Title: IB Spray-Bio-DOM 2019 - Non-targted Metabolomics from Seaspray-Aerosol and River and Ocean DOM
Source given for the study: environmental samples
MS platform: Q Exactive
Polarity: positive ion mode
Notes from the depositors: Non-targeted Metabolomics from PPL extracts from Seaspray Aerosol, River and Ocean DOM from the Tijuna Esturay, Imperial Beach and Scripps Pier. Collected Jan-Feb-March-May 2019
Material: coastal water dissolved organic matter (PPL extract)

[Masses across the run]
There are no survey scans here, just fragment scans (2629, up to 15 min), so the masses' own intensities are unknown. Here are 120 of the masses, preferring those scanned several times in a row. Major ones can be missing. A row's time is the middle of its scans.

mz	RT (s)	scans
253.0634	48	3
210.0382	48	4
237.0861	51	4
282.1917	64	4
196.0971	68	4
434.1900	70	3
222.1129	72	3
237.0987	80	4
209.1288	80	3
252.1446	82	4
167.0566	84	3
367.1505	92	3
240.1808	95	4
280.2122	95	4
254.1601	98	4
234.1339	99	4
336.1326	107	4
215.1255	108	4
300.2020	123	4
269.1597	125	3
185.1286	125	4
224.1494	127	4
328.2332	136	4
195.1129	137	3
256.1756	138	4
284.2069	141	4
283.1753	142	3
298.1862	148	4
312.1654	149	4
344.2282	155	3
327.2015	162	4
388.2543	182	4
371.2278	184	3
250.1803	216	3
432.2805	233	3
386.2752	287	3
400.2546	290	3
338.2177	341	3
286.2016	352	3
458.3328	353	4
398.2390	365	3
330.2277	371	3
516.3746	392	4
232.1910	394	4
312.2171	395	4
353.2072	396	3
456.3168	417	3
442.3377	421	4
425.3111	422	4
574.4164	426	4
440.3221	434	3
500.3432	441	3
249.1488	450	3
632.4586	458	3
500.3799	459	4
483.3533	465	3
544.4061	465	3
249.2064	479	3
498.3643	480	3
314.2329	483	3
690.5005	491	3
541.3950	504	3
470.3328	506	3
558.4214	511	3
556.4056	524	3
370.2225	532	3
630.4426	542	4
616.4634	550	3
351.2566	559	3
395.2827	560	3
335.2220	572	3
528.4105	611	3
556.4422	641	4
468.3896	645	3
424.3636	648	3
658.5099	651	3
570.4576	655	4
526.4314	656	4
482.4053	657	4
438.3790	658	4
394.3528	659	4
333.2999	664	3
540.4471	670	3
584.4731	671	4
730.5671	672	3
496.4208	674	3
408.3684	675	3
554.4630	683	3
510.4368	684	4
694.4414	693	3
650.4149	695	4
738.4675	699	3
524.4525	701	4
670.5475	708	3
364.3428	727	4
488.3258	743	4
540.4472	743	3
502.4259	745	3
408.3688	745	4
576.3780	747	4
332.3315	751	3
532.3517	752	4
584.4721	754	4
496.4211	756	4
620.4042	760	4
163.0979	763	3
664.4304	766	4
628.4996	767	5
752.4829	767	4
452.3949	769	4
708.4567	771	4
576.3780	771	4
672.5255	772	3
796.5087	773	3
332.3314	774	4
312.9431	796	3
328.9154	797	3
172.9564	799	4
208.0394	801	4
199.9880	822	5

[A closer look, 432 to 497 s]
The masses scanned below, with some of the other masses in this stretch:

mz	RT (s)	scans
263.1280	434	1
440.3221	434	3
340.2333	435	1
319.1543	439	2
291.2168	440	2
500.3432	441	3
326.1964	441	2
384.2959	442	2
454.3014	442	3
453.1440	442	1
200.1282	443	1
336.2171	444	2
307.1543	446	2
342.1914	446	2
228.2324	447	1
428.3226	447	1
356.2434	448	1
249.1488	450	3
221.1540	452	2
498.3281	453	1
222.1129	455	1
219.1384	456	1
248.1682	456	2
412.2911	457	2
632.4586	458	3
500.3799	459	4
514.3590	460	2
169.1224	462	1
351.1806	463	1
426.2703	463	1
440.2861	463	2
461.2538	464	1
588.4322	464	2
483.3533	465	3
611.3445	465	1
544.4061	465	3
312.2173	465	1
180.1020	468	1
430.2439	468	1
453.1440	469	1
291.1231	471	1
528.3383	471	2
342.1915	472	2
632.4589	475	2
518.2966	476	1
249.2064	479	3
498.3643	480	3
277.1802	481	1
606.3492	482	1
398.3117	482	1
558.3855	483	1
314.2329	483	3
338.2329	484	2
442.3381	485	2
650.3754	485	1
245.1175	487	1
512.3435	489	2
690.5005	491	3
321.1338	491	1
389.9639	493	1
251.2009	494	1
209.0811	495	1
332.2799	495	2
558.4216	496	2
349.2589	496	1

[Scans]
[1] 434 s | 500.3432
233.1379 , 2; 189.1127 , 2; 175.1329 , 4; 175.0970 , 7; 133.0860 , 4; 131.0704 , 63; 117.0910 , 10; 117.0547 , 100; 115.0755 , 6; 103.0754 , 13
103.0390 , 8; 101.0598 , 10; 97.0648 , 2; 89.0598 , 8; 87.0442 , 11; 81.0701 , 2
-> Likely formula C23H46O10 ([M+NH4]+, ion C23H50NO10+). (p = 0.94).
Assigned peaks:
- 175.0970 C8H15O4+
- 131.0704 C6H11O3+
- 117.0910 C6H13O2+
- 117.0547 C5H9O3+
- 115.0755 C6H11O2+
- 103.0754 C5H11O2+
- 103.0390 C4H7O3+
- 101.0598 C5H9O2+
- 89.0598 C4H9O2+
- 87.0442 C4H7O2+

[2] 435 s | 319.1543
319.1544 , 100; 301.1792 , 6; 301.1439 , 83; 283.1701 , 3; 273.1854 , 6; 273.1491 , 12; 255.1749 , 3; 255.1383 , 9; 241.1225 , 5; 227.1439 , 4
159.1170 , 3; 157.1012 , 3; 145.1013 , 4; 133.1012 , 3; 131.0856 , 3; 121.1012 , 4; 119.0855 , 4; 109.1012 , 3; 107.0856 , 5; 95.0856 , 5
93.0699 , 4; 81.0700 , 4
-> Composition C18H23O5+; not identified further. (p = 1.00).
Assigned peaks:
- 319.1544 precursor
- 301.1439 C18H21O4+ (loss of H2O)
- 273.1491 C17H21O3+ (loss of CH2O2)
- 255.1383 C17H19O2+ (loss of CH2O2 + H2O)
- 241.1225 C16H17O2+ (loss of C2H6O3)
- 227.1439 C16H19O+ (loss of C2H4O4)
- 145.1013 C11H13+ (loss of C7H10O5)
- 121.1012 C9H13+ (loss of C9H10O5)
- 119.0855 C9H11+
- 107.0856 C8H11+
- 95.0856 C7H11+
- 93.0699 C7H9+
- 81.0700 C6H9+

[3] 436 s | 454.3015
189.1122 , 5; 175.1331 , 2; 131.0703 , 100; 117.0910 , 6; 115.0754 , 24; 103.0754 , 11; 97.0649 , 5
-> Best ion formula, uncertain: C21H44NO9+. (p = 0.66).
Assigned peaks:
- 189.1122 C9H17O4+
- 131.0703 C6H11O3+
- 117.0910 C6H13O2+
- 115.0754 C6H11O2+
- 103.0754 C5H11O2+
- 97.0649 C6H9O+

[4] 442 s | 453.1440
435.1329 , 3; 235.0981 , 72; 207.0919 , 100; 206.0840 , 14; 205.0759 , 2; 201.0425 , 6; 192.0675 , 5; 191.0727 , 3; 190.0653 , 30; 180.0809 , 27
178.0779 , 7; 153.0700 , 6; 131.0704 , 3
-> Likely formula C22H21ClN6O3 ([M+H]+, ion C22H22ClN6O3+). (p = 0.92).
Assigned peaks:
- 235.0981 C14H11N4+
- 207.0919 C14H11N2+
- 206.0840 C14H10N2+•
- 201.0425 C8H10ClN2O2+
- 190.0653 C14H8N+
- 180.0809 C13H10N+
- 153.0700 C12H9+
Chance of each structure for C22H21ClN6O3 [M+H]+:
- CC(O)CCc1nc(Cl)c(C(=O)O)n1Cc1ccc(-c2ccccc2-c2nn[nH]n2)cc1 (in silico): 9%
- CCCC(O)c1nc(Cl)c(C(=O)O)n1Cc1ccc(-c2ccccc2-c2nn[nH]n2)cc1 (in silico): 3%
- not listed: 88%

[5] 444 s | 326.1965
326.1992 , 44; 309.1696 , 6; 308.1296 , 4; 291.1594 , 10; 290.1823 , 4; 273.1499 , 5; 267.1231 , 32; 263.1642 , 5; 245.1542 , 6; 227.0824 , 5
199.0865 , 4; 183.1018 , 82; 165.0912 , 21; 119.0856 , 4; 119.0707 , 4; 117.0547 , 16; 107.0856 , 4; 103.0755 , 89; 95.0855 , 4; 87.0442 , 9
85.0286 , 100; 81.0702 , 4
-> [M+H]+ of CAR 10:3;O, C17H27NO5 (rule-based lipid annotation).
Assigned peaks:
- 326.1992 precursor
- 309.1696 C17H25O5+ (loss of NH3)
- 291.1594 C17H23O4+ (loss of H2O + NH3)
- 267.1231 C14H19O5+ (loss of C3H9N)
- 263.1642 C16H23O3+ (loss of CH5NO2)
- 245.1542 C16H21O2+
- 183.1018 C10H15O3+ (loss of C7H13NO2)
- 165.0912 C10H13O2+ (loss of C7H15NO3)
- 117.0547 C5H9O3+
- 103.0755 C5H11O2+
- 87.0442 C4H7O2+
- 85.0286 C4H5O2+
- 81.0702 C6H9+

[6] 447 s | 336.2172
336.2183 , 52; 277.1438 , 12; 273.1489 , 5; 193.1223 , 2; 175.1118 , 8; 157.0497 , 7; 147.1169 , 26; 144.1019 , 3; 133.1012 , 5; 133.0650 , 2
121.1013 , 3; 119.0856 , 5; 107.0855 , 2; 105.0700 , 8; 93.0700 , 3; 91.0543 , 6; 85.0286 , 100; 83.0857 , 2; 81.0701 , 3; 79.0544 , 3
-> Composition C19H30NO4+; not identified further. (p = 1.00). Class: Fatty Acyls.
Assigned peaks:
- 336.2183 precursor
- 277.1438 C16H21O4+ (loss of C3H9N)
- 273.1489 C17H21O3+
- 175.1118 C12H15O+ (loss of C7H15NO3)
- 157.0497 C7H9O4+ (loss of C12H21N)
- 147.1169 C11H15+ (loss of C8H15NO4)
- 119.0856 C9H11+
- 105.0700 C8H9+
- 91.0543 C7H7+
- 85.0286 C4H5O2+

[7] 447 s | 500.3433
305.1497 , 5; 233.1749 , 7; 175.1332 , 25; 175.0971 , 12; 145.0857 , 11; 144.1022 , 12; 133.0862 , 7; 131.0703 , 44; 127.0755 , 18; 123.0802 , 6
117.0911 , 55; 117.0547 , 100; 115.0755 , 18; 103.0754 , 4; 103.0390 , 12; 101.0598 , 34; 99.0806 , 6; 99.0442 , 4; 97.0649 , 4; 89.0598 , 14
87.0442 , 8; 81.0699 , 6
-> Likely formula C23H46O10 ([M+NH4]+, ion C23H50NO10+). (p = 0.93).
Assigned peaks:
- 233.1749 C12H25O4+
- 175.1332 C9H19O3+
- 175.0971 C8H15O4+
- 145.0857 C7H13O3+
- 131.0703 C6H11O3+
- 127.0755 C7H11O2+
- 123.0802 C8H11O+
- 117.0911 C6H13O2+
- 117.0547 C5H9O3+
- 115.0755 C6H11O2+
- 103.0754 C5H11O2+
- 103.0390 C4H7O3+
- 101.0598 C5H9O2+
- 99.0806 C6H11O+
- 99.0442 C5H7O2+
- 97.0649 C6H9O+
- 89.0598 C4H9O2+
- 87.0442 C4H7O2+
- 81.0699 C6H9+

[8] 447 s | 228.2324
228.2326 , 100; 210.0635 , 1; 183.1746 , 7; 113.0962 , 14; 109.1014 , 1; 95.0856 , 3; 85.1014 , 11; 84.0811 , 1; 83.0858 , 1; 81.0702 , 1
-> Composition C14H30NO+; not identified further. (p = 1.00).
Assigned peaks:
- 228.2326 precursor
- 183.1746 C12H23O+ (loss of C2H7N)
- 113.0962 C7H13O+ (loss of C7H17N)
- 109.1014 C8H13+
- 95.0856 C7H11+
- 85.1014 C6H13+ (loss of C8H17NO)
- 81.0702 C6H9+

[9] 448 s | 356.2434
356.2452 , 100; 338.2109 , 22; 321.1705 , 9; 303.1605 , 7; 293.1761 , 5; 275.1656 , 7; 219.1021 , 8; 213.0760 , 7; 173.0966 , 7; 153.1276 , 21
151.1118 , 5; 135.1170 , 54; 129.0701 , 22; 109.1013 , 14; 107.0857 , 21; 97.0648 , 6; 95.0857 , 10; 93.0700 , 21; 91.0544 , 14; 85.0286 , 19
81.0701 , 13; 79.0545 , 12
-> Composition C19H34NO5+; not identified further. (p = 0.99).
Assigned peaks:
- 356.2452 precursor
- 213.0760 C10H13O5+ (loss of C9H21N)
- 173.0966 C12H13O+
- 153.1276 C10H17O+
- 151.1118 C10H15O+
- 135.1170 C10H15+
- 129.0701 C10H9+
- 109.1013 C8H13+
- 107.0857 C8H11+
- 97.0648 C6H9O+
- 95.0857 C7H11+
- 93.0700 C7H9+
- 91.0544 C7H7+
- 85.0286 C4H5O2+
- 81.0701 C6H9+
- 79.0545 C6H7+

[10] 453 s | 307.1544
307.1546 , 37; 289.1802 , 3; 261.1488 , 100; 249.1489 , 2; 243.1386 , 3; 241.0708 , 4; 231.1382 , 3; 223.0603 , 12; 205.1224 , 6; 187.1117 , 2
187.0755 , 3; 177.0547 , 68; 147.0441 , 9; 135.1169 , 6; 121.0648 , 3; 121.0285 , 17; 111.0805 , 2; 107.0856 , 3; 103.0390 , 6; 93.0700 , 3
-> Composition C17H23O5+; not identified further. (p = 0.99).
Assigned peaks:
- 307.1546 precursor
- 261.1488 C16H21O3+ (loss of CH2O2)
- 223.0603 C11H11O5+ (loss of C6H12)
- 205.1224 C13H17O2+ (loss of C4H6O3)
- 177.0547 C10H9O3+ (loss of C7H14O2)
- 147.0441 C9H7O2+ (loss of C8H16O3)
- 135.1169 C10H15+ (loss of C7H8O5)
- 121.0285 C7H5O2+ (loss of C10H18O3)
- 103.0390 C4H7O3+

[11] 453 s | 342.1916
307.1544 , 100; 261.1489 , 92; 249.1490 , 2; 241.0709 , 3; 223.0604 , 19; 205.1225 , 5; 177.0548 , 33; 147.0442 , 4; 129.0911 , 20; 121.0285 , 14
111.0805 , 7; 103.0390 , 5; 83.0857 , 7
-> Likely formula C17H24O6 ([M+NH4]+, ion C17H28NO6+). (p = 0.99).
Assigned peaks:
- 307.1544 C17H23O5+ (loss of H2O + NH3)
- 261.1489 C16H21O3+
- 205.1225 C13H17O2+ (loss of C4H11NO4)
- 177.0548 C10H9O3+
- 129.0911 C7H13O2+
- 121.0285 C7H5O2+
- 111.0805 C7H11O+
- 103.0390 C4H7O3+
- 83.0857 C6H11+

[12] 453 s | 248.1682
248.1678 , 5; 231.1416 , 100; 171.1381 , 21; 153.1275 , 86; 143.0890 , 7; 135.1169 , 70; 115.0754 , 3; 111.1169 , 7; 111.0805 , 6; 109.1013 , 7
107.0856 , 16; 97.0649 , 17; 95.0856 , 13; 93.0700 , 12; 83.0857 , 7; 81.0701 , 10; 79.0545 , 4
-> Best ion formula, uncertain: C12H26NO2S+. (p = 0.80).
Assigned peaks:
- 248.1678 precursor
- 231.1416 C12H23O2S+ (loss of NH3)
- 171.1381 C10H19O2+ (loss of C2H7NS)
- 153.1275 C10H17O+
- 143.0890 C8H15S+ (loss of C4H11NO2)
- 135.1169 C10H15+
- 111.1169 C8H15+ (loss of C4H11NO2S)
- 111.0805 C7H11O+
- 109.1013 C8H13+
- 107.0856 C8H11+
- 97.0649 C6H9O+
- 95.0856 C7H11+
- 93.0700 C7H9+
- 83.0857 C6H11+ (loss of C6H15NO2S)
- 81.0701 C6H9+

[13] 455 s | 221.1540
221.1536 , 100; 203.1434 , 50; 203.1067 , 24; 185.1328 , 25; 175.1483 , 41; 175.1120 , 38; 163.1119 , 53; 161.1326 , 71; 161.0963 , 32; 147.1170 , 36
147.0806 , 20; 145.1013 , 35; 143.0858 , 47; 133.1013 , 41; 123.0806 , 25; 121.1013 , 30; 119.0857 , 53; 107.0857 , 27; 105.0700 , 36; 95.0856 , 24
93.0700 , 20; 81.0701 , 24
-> Composition C14H21O2+; not identified further. (p = 1.00).
Assigned peaks:
- 221.1536 precursor
- 203.1434 C14H19O+ (loss of H2O)
- 185.1328 C14H17+ (loss of 2 H2O)
- 175.1483 C13H19+ (loss of CH2O2)
- 175.1120 C12H15O+ (loss of C2H6O)
- 163.1119 C11H15O+ (loss of C3H6O)
- 161.1326 C12H17+ (loss of C2H4O2)
- 161.0963 C11H13O+ (loss of C3H8O)
- 147.1170 C11H15+ (loss of C3H6O2)
- 147.0806 C10H11O+ (loss of C4H10O)
- 145.1013 C11H13+ (loss of C3H8O2)
- 143.0858 C11H11+
- 123.0806 C8H11O+ (loss of C6H10O)
- 121.1013 C9H13+ (loss of C5H8O2)
- 119.0857 C9H11+ (loss of C5H10O2)
- 107.0857 C8H11+ (loss of C6H10O2)
- 105.0700 C8H9+ (loss of C6H12O2)
- 95.0856 C7H11+ (loss of C7H10O2)
- 93.0700 C7H9+ (loss of C7H12O2)
- 81.0701 C6H9+ (loss of C8H12O2)

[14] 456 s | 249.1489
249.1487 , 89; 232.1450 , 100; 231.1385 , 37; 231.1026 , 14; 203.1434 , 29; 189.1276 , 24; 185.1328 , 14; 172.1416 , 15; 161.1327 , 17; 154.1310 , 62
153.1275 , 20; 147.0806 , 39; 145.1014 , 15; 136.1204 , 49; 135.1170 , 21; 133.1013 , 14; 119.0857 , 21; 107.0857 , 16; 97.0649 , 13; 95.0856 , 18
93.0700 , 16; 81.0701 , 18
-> Likely formula C15H20O3 ([M+H]+, ion C15H21O3+). (p = 0.95).
Assigned peaks:
- 249.1487 precursor
- 232.1450 C15H20O2+•
- 231.1385 C15H19O2+ (loss of H2O)
- 203.1434 C14H19O+ (loss of CH2O2)
- 189.1276 C13H17O+ (loss of C2H4O2)
- 185.1328 C14H17+ (loss of CH2O2 + H2O)
- 161.1327 C12H17+ (loss of C3H4O3)
- 153.1275 C10H17O+ (loss of C5H4O2)
- 147.0806 C10H11O+ (loss of C5H10O2)
- 145.1014 C11H13+ (loss of C4H8O3)
- 135.1170 C10H15+ (loss of C5H6O3)
- 119.0857 C9H11+ (loss of C6H10O3)
- 107.0857 C8H11+ (loss of C7H10O3)
- 97.0649 C6H9O+ (loss of C9H12O2)
- 95.0856 C7H11+ (loss of C8H10O3)
- 93.0700 C7H9+ (loss of C8H12O3)
- 81.0701 C6H9+ (loss of C9H12O3)

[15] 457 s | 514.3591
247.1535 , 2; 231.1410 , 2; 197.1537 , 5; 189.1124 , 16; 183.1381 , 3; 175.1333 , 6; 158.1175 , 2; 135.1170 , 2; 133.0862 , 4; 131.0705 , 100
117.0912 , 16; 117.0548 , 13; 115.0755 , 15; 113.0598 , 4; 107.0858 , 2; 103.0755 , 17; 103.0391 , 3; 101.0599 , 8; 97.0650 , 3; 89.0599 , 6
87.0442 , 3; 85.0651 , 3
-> Likely formula C24H48O10 ([M+NH4]+, ion C24H52NO10+). (p = 0.94). Class: Organooxygen compounds.
Assigned peaks:
- 197.1537 C12H21O2+
- 189.1124 C9H17O4+
- 175.1333 C9H19O3+
- 131.0705 C6H11O3+
- 117.0912 C6H13O2+
- 117.0548 C5H9O3+
- 115.0755 C6H11O2+
- 113.0598 C6H9O2+
- 103.0755 C5H11O2+
- 101.0599 C5H9O2+
- 89.0599 C4H9O2+
Chance of each structure for C24H48O10 [M+NH4]+:
- CC(O)COC(C)COC(C)COC(C)COC(C)COC(C)COC(C)COC(C)C(=O)O (in silico): 13%
- CC(O)COC(C)COC(C)COC(C)COC(C)COC(C)COC(C)COCCC(=O)O: 10%
- CC(O)COC(C)COC(C)COC(C)C(=O)OC(C)COC(C)COC(C)COC(C)CO: 4%
- not listed: 73%

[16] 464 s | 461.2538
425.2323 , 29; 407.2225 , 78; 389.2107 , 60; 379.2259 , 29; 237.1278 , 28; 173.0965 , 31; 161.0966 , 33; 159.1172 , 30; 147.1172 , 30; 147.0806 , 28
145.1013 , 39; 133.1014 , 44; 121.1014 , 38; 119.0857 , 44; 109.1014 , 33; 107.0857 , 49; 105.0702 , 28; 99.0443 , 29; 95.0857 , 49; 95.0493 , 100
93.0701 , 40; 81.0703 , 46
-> Likely formula C26H36O7 ([M+H]+, ion C26H37O7+). (p = 0.90).
Assigned peaks:
- 425.2323 C26H33O5+ (loss of 2 H2O)
- 407.2225 C26H31O4+ (loss of 3 H2O)
- 389.2107 C26H29O3+
- 379.2259 C25H31O3+
- 237.1278 C17H17O+
- 173.0965 C12H13O+
- 161.0966 C11H13O+
- 159.1172 C12H15+
- 147.1172 C11H15+
- 147.0806 C10H11O+
- 145.1013 C11H13+
- 121.1014 C9H13+
- 119.0857 C9H11+
- 109.1014 C8H13+
- 107.0857 C8H11+
- 105.0702 C8H9+
- 99.0443 C5H7O2+
- 95.0857 C7H11+
- 95.0493 C6H7O+
- 93.0701 C7H9+
- 81.0703 C6H9+

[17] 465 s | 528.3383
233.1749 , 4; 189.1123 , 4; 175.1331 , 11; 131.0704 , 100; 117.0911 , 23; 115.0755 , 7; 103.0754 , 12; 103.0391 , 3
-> Likely formula C24H46O11 ([M+NH4]+, ion C24H50NO11+). (p = 0.98).
Assigned peaks:
- 189.1123 C9H17O4+
- 175.1331 C9H19O3+
- 131.0704 C6H11O3+
- 117.0911 C6H13O2+
- 115.0755 C6H11O2+
- 103.0754 C5H11O2+

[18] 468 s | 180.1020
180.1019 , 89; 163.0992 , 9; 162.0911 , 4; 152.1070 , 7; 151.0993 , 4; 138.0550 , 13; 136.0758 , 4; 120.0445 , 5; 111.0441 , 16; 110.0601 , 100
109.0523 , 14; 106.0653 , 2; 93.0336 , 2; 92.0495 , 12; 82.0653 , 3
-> Likely formula C10H13NO2 ([M+H]+, ion C10H14NO2+). (p = 0.97).
Assigned peaks:
- 180.1019 precursor
- 152.1070 C9H14NO+ (loss of CO)
- 138.0550 C7H8NO2+ (loss of C3H6)
- 136.0758 C8H10NO+ (loss of C2H4O)
- 120.0445 C7H6NO+ (loss of C3H8O)
- 111.0441 C6H7O2+ (loss of C4H7N)
- 110.0601 C6H8NO+ (loss of C4H6O)
- 109.0523 C6H7NO+•
- 92.0495 C6H6N+ (loss of C4H8O2)

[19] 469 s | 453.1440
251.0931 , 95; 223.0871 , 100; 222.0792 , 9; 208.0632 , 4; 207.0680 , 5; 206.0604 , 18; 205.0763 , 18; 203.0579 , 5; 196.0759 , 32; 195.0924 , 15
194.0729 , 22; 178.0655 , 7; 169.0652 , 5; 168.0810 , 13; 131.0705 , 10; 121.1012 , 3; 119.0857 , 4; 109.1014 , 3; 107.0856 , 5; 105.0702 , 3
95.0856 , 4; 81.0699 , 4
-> Likely formula C22H21ClN6O3 ([M+H]+, ion C22H22ClN6O3+). (p = 0.92). Class: Benzene and substituted derivatives.
Assigned peaks:
- 251.0931 C14H11N4O+
- 223.0871 C14H11N2O+
- 222.0792 C11H13ClN3+
- 207.0680 C11H12ClN2+
- 206.0604 C14H8NO+
- 205.0763 C14H9N2+
- 203.0579 C8H12ClN2O2+
- 196.0759 C13H10NO+
- 195.0924 C13H11N2+
- 194.0729 C11H13ClN+
- 178.0655 C13H8N+
- 169.0652 C12H9O+
- 168.0810 C12H10N+
- 131.0705 C6H11O3+
- 119.0857 C9H11+
- 107.0856 C8H11+
Chance of each structure for C22H21ClN6O3 [M+H]+:
- CCCCc1nc(Cl)c(C(=O)O)n1Cc1ccc(-c2ccccc2-c2nn[nH]n2)c(O)c1 (in silico): 9%
- CCCCc1nc(Cl)c(C(=O)O)n1Cc1ccc(-c2ccc(O)cc2-c2nn[nH]n2)cc1: 8%
- CCCCc1nc(Cl)c(C(=O)O)n1Cc1ccc(-c2cc(O)ccc2-c2nn[nH]n2)cc1 (in silico): 4%
- not listed: 79%

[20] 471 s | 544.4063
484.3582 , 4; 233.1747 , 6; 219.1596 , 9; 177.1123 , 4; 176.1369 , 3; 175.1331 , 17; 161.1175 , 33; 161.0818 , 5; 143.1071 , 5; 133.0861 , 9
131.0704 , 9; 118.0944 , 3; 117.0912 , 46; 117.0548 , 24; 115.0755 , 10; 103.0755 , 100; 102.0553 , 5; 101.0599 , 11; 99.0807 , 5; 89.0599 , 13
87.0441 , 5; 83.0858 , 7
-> Likely formula C26H54O10 ([M+NH4]+, ion C26H58NO10+). (p = 0.96).
Assigned peaks:
- 233.1747 C12H25O4+
- 219.1596 C11H23O4+
- 175.1331 C9H19O3+
- 161.1175 C8H17O3+
- 161.0818 C7H13O4+
- 143.1071 C8H15O2+
- 131.0704 C6H11O3+
- 117.0912 C6H13O2+
- 117.0548 C5H9O3+
- 115.0755 C6H11O2+
- 103.0755 C5H11O2+
- 101.0599 C5H9O2+
- 99.0807 C6H11O+
- 89.0599 C4H9O2+
- 87.0441 C4H7O2+
- 83.0858 C6H11+

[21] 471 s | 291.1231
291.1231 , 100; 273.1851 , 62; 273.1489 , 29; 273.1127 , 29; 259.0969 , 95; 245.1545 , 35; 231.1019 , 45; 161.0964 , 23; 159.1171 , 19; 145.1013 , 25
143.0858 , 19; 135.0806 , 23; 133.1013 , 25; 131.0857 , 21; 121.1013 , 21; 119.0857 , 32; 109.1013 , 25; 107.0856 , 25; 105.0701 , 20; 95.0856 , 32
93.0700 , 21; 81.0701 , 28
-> Composition C16H19O5+; not identified further. (p = 0.99).
Assigned peaks:
- 291.1231 precursor
- 273.1127 C16H17O4+ (loss of H2O)
- 259.0969 C15H15O4+ (loss of CH4O)
- 231.1019 C14H15O3+ (loss of C2H4O2)
- 161.0964 C11H13O+ (loss of C5H6O4)
- 159.1171 C12H15+ (loss of C4H4O5)
- 145.1013 C11H13+ (loss of C5H6O5)
- 143.0858 C11H11+ (loss of C5H8O5)
- 135.0806 C9H11O+ (loss of C7H8O4)
- 131.0857 C10H11+ (loss of C6H8O5)
- 121.1013 C9H13+ (loss of C7H6O5)
- 119.0857 C9H11+ (loss of C7H8O5)
- 109.1013 C8H13+ (loss of C8H6O5)
- 107.0856 C8H11+ (loss of C8H8O5)
- 105.0701 C8H9+ (loss of C8H10O5)
- 95.0856 C7H11+ (loss of C9H8O5)
- 93.0700 C7H9+ (loss of C9H10O5)
- 81.0701 C6H9+

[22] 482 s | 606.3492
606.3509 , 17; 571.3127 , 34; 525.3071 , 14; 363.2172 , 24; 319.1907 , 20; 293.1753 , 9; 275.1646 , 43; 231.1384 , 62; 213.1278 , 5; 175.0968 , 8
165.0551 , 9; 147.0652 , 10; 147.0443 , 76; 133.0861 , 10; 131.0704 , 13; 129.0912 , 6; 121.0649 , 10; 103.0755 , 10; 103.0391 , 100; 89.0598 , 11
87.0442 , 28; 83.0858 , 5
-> Likely formula C29H48O12 ([M+NH4]+, ion C29H52NO12+). (p = 0.95).
Assigned peaks:
- 606.3509 precursor
- 571.3127 C29H47O11+ (loss of H2O + NH3)
- 525.3071 C28H45O9+
- 319.1907 C19H27O4+
- 293.1753 C17H25O4+
- 275.1646 C17H23O3+
- 231.1384 C15H19O2+
- 213.1278 C15H17O+
- 175.0968 C8H15O4+
- 165.0551 C9H9O3+
- 147.0652 C6H11O4+
- 147.0443 C9H7O2+
- 131.0704 C6H11O3+
- 129.0912 C7H13O2+
- 121.0649 C8H9O+
- 103.0755 C5H11O2+
- 103.0391 C4H7O3+
- 89.0598 C4H9O2+
- 87.0442 C4H7O2+
- 83.0858 C6H11+

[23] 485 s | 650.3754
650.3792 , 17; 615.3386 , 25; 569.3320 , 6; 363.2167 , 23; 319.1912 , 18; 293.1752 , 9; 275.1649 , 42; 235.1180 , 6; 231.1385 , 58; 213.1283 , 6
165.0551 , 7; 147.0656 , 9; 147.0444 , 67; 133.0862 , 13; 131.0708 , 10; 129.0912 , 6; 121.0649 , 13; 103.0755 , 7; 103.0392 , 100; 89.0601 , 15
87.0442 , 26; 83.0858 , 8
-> Likely formula C31H52O13 ([M+NH4]+, ion C31H56NO13+). (p = 0.98).
Assigned peaks:
- 650.3792 precursor
- 615.3386 C31H51O12+ (loss of H2O + NH3)
- 569.3320 C30H49O10+
- 319.1912 C19H27O4+
- 293.1752 C17H25O4+
- 275.1649 C17H23O3+
- 235.1180 C10H19O6+
- 231.1385 C15H19O2+
- 213.1283 C15H17O+
- 165.0551 C9H9O3+
- 147.0656 C6H11O4+
- 147.0444 C9H7O2+
- 131.0708 C6H11O3+
- 129.0912 C7H13O2+
- 121.0649 C8H9O+
- 103.0755 C5H11O2+
- 103.0392 C4H7O3+
- 89.0601 C4H9O2+
- 87.0442 C4H7O2+
- 83.0858 C6H11+

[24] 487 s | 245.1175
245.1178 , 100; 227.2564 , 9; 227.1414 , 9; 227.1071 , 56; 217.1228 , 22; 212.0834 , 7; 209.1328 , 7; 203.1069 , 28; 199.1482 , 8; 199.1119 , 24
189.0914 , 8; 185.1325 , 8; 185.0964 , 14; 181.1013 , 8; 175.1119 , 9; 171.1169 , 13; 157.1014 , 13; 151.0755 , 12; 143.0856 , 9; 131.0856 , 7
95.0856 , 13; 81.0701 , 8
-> Composition C15H17O3+; not identified further. (p = 1.00).
Assigned peaks:
- 245.1178 precursor
- 227.1071 C15H15O2+ (loss of H2O)
- 217.1228 C14H17O2+ (loss of CO)
- 212.0834 C14H12O2+•
- 203.1069 C13H15O2+ (loss of C2H2O)
- 199.1119 C14H15O+ (loss of CH2O2)
- 189.0914 C12H13O2+ (loss of C3H4O)
- 185.0964 C13H13O+ (loss of C2H4O2)
- 181.1013 C14H13+ (loss of CH2O2 + H2O)
- 175.1119 C12H15O+ (loss of C3H2O2)
- 171.1169 C13H15+ (loss of C2H2O3)
- 157.1014 C12H13+ (loss of C3H4O3)
- 151.0755 C9H11O2+ (loss of C6H6O)
- 143.0856 C11H11+ (loss of C4H6O3)
- 131.0856 C10H11+ (loss of C5H6O3)
- 95.0856 C7H11+ (loss of C8H6O3)
- 81.0701 C6H9+ (loss of C9H8O3)

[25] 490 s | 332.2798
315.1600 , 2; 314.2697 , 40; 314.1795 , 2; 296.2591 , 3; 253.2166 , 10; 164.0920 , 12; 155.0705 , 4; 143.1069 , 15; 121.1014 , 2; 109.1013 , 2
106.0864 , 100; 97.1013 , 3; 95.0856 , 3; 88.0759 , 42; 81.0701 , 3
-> Likely formula C18H37NO4 ([M+H]+, ion C18H38NO4+). (p = 0.97). Class: Fatty Acyls.
Assigned peaks:
- 314.2697 C18H36NO3+ (loss of H2O)
- 253.2166 C16H29O2+
- 164.0920 C6H14NO4+ (loss of C12H24)
- 155.0705 C8H11O3+
- 143.1069 C8H15O2+ (loss of C10H23NO2)
- 106.0864 C4H12NO2+
- 88.0759 C4H10NO+
Chance of each structure for C18H37NO4 [M+H]+:
- O=C(CCCCCCCCCCCCCO)N(CCO)CCO (in silico): 7%
- CCCCCCC(O)CCCCCCC(=O)N(CCO)CCO (in silico): 3%
- not listed: 90%

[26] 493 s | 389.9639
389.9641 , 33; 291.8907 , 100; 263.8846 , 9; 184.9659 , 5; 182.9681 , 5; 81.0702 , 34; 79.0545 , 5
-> Formula C16H9BrClN3O2 ([M+H]+), rings plus double bonds: 13. No structure assigned.
Assigned peaks:
- 389.9641 precursor
- 79.0545 C6H7+

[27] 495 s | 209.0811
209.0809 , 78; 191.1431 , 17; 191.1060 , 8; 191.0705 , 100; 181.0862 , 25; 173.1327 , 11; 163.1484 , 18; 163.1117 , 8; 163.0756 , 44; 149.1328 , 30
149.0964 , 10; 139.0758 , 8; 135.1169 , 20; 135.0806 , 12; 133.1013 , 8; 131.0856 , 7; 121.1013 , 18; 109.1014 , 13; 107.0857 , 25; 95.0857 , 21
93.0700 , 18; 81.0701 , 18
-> Composition C11H13O4+; not identified further. Possibly formed in the source. (p = 1.00).
Assigned peaks:
- 209.0809 precursor
- 191.0705 C11H11O3+ (loss of H2O)
- 181.0862 C10H13O3+ (loss of CO)
- 163.0756 C10H11O2+ (loss of CH2O2)
- 139.0758 C8H11O2+ (loss of C3H2O2)
- 135.0806 C9H11O+ (loss of C2H2O3)
- 131.0856 C10H11+ (loss of CH2O4)
- 121.1013 C9H13+ (loss of C2O4)
- 109.1014 C8H13+ (loss of C3O4)
- 107.0857 C8H11+ (loss of C3H2O4)
- 95.0857 C7H11+ (loss of C4H2O4)
- 93.0700 C7H9+ (loss of C4H4O4)
- 81.0701 C6H9+ (loss of C5H4O4)

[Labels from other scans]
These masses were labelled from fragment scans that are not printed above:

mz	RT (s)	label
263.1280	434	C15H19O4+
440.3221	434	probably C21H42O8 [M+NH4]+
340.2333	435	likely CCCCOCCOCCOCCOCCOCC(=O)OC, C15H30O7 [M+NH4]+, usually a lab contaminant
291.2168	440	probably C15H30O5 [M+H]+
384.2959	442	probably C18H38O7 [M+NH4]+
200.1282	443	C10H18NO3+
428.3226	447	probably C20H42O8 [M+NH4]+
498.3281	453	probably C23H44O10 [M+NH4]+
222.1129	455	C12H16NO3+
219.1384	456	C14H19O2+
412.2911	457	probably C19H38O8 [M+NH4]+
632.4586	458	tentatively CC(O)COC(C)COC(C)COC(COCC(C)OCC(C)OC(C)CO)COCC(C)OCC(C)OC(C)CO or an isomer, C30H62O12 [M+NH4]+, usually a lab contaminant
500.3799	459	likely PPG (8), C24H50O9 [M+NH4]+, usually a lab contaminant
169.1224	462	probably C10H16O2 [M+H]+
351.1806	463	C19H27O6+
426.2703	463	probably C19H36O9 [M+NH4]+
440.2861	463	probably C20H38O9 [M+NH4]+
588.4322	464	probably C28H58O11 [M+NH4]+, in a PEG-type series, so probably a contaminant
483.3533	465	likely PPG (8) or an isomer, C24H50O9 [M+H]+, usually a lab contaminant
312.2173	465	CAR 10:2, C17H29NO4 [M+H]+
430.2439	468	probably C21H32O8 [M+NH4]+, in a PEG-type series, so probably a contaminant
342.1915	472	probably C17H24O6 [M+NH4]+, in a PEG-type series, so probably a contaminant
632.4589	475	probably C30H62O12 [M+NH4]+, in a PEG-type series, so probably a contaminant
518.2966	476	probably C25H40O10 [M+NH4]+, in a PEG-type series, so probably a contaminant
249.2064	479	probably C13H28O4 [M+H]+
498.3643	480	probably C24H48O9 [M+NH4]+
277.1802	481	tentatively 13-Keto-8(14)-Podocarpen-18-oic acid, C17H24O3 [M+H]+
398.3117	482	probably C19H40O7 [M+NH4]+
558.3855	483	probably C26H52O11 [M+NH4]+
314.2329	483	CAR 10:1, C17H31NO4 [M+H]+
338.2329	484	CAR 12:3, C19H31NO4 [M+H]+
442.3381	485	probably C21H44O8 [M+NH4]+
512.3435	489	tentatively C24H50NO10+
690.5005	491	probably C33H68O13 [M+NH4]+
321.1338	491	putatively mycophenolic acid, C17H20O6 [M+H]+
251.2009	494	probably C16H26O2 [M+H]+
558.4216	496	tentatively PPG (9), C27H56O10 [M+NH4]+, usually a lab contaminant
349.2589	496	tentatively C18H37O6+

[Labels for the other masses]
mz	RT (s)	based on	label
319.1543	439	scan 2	C18H23O5+
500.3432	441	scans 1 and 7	probably C23H46O10 [M+NH4]+, in a PEG-type series, so probably a contaminant
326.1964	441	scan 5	CAR 10:3;O, C17H27NO5 [M+H]+
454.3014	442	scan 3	tentatively C21H44NO9+
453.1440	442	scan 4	probably C22H21ClN6O3 [M+H]+
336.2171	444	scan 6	C19H30NO4+
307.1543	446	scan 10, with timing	probably [M+H-H2O]+ of the molecule that gives 342.1914 (C17H24O6), in a PEG-type series, so probably a contaminant
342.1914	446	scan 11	probably C17H24O6 [M+NH4]+, in a PEG-type series, so probably a contaminant
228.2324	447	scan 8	C14H30NO+
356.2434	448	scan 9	C19H34NO5+
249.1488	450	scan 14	probably C15H20O3 [M+H]+
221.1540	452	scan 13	C14H21O2+
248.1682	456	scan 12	tentatively C12H26NO2S+
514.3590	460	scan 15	probably C24H48O10 [M+NH4]+
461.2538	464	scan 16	probably C26H36O7 [M+H]+
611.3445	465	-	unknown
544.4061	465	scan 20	probably C26H54O10 [M+NH4]+, in a PEG-type series, so probably a contaminant
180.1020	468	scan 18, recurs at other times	probably C10H13NO2 [M+H]+ (perhaps background, or a peak's tail)
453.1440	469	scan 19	probably C22H21ClN6O3 [M+H]+
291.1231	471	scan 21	C16H19O5+
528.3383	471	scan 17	probably C24H46O11 [M+NH4]+
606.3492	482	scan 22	probably C29H48O12 [M+NH4]+, in a PEG-type series, so probably a contaminant
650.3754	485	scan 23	probably C31H52O13 [M+NH4]+, in a PEG-type series, so probably a contaminant
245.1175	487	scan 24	C15H17O3+
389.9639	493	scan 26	probably C16H9BrClN3O2 [M+H]+
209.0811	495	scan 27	C11H13O4+
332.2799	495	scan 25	probably C18H37NO4 [M+H]+

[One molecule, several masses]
- At 446 s, 2 masses probably come from one molecule, C17H24O6, in a PEG-type series, so probably a contaminant: 342.1914 [M+NH4]+ and 307.1543 [M+H-H2O]+.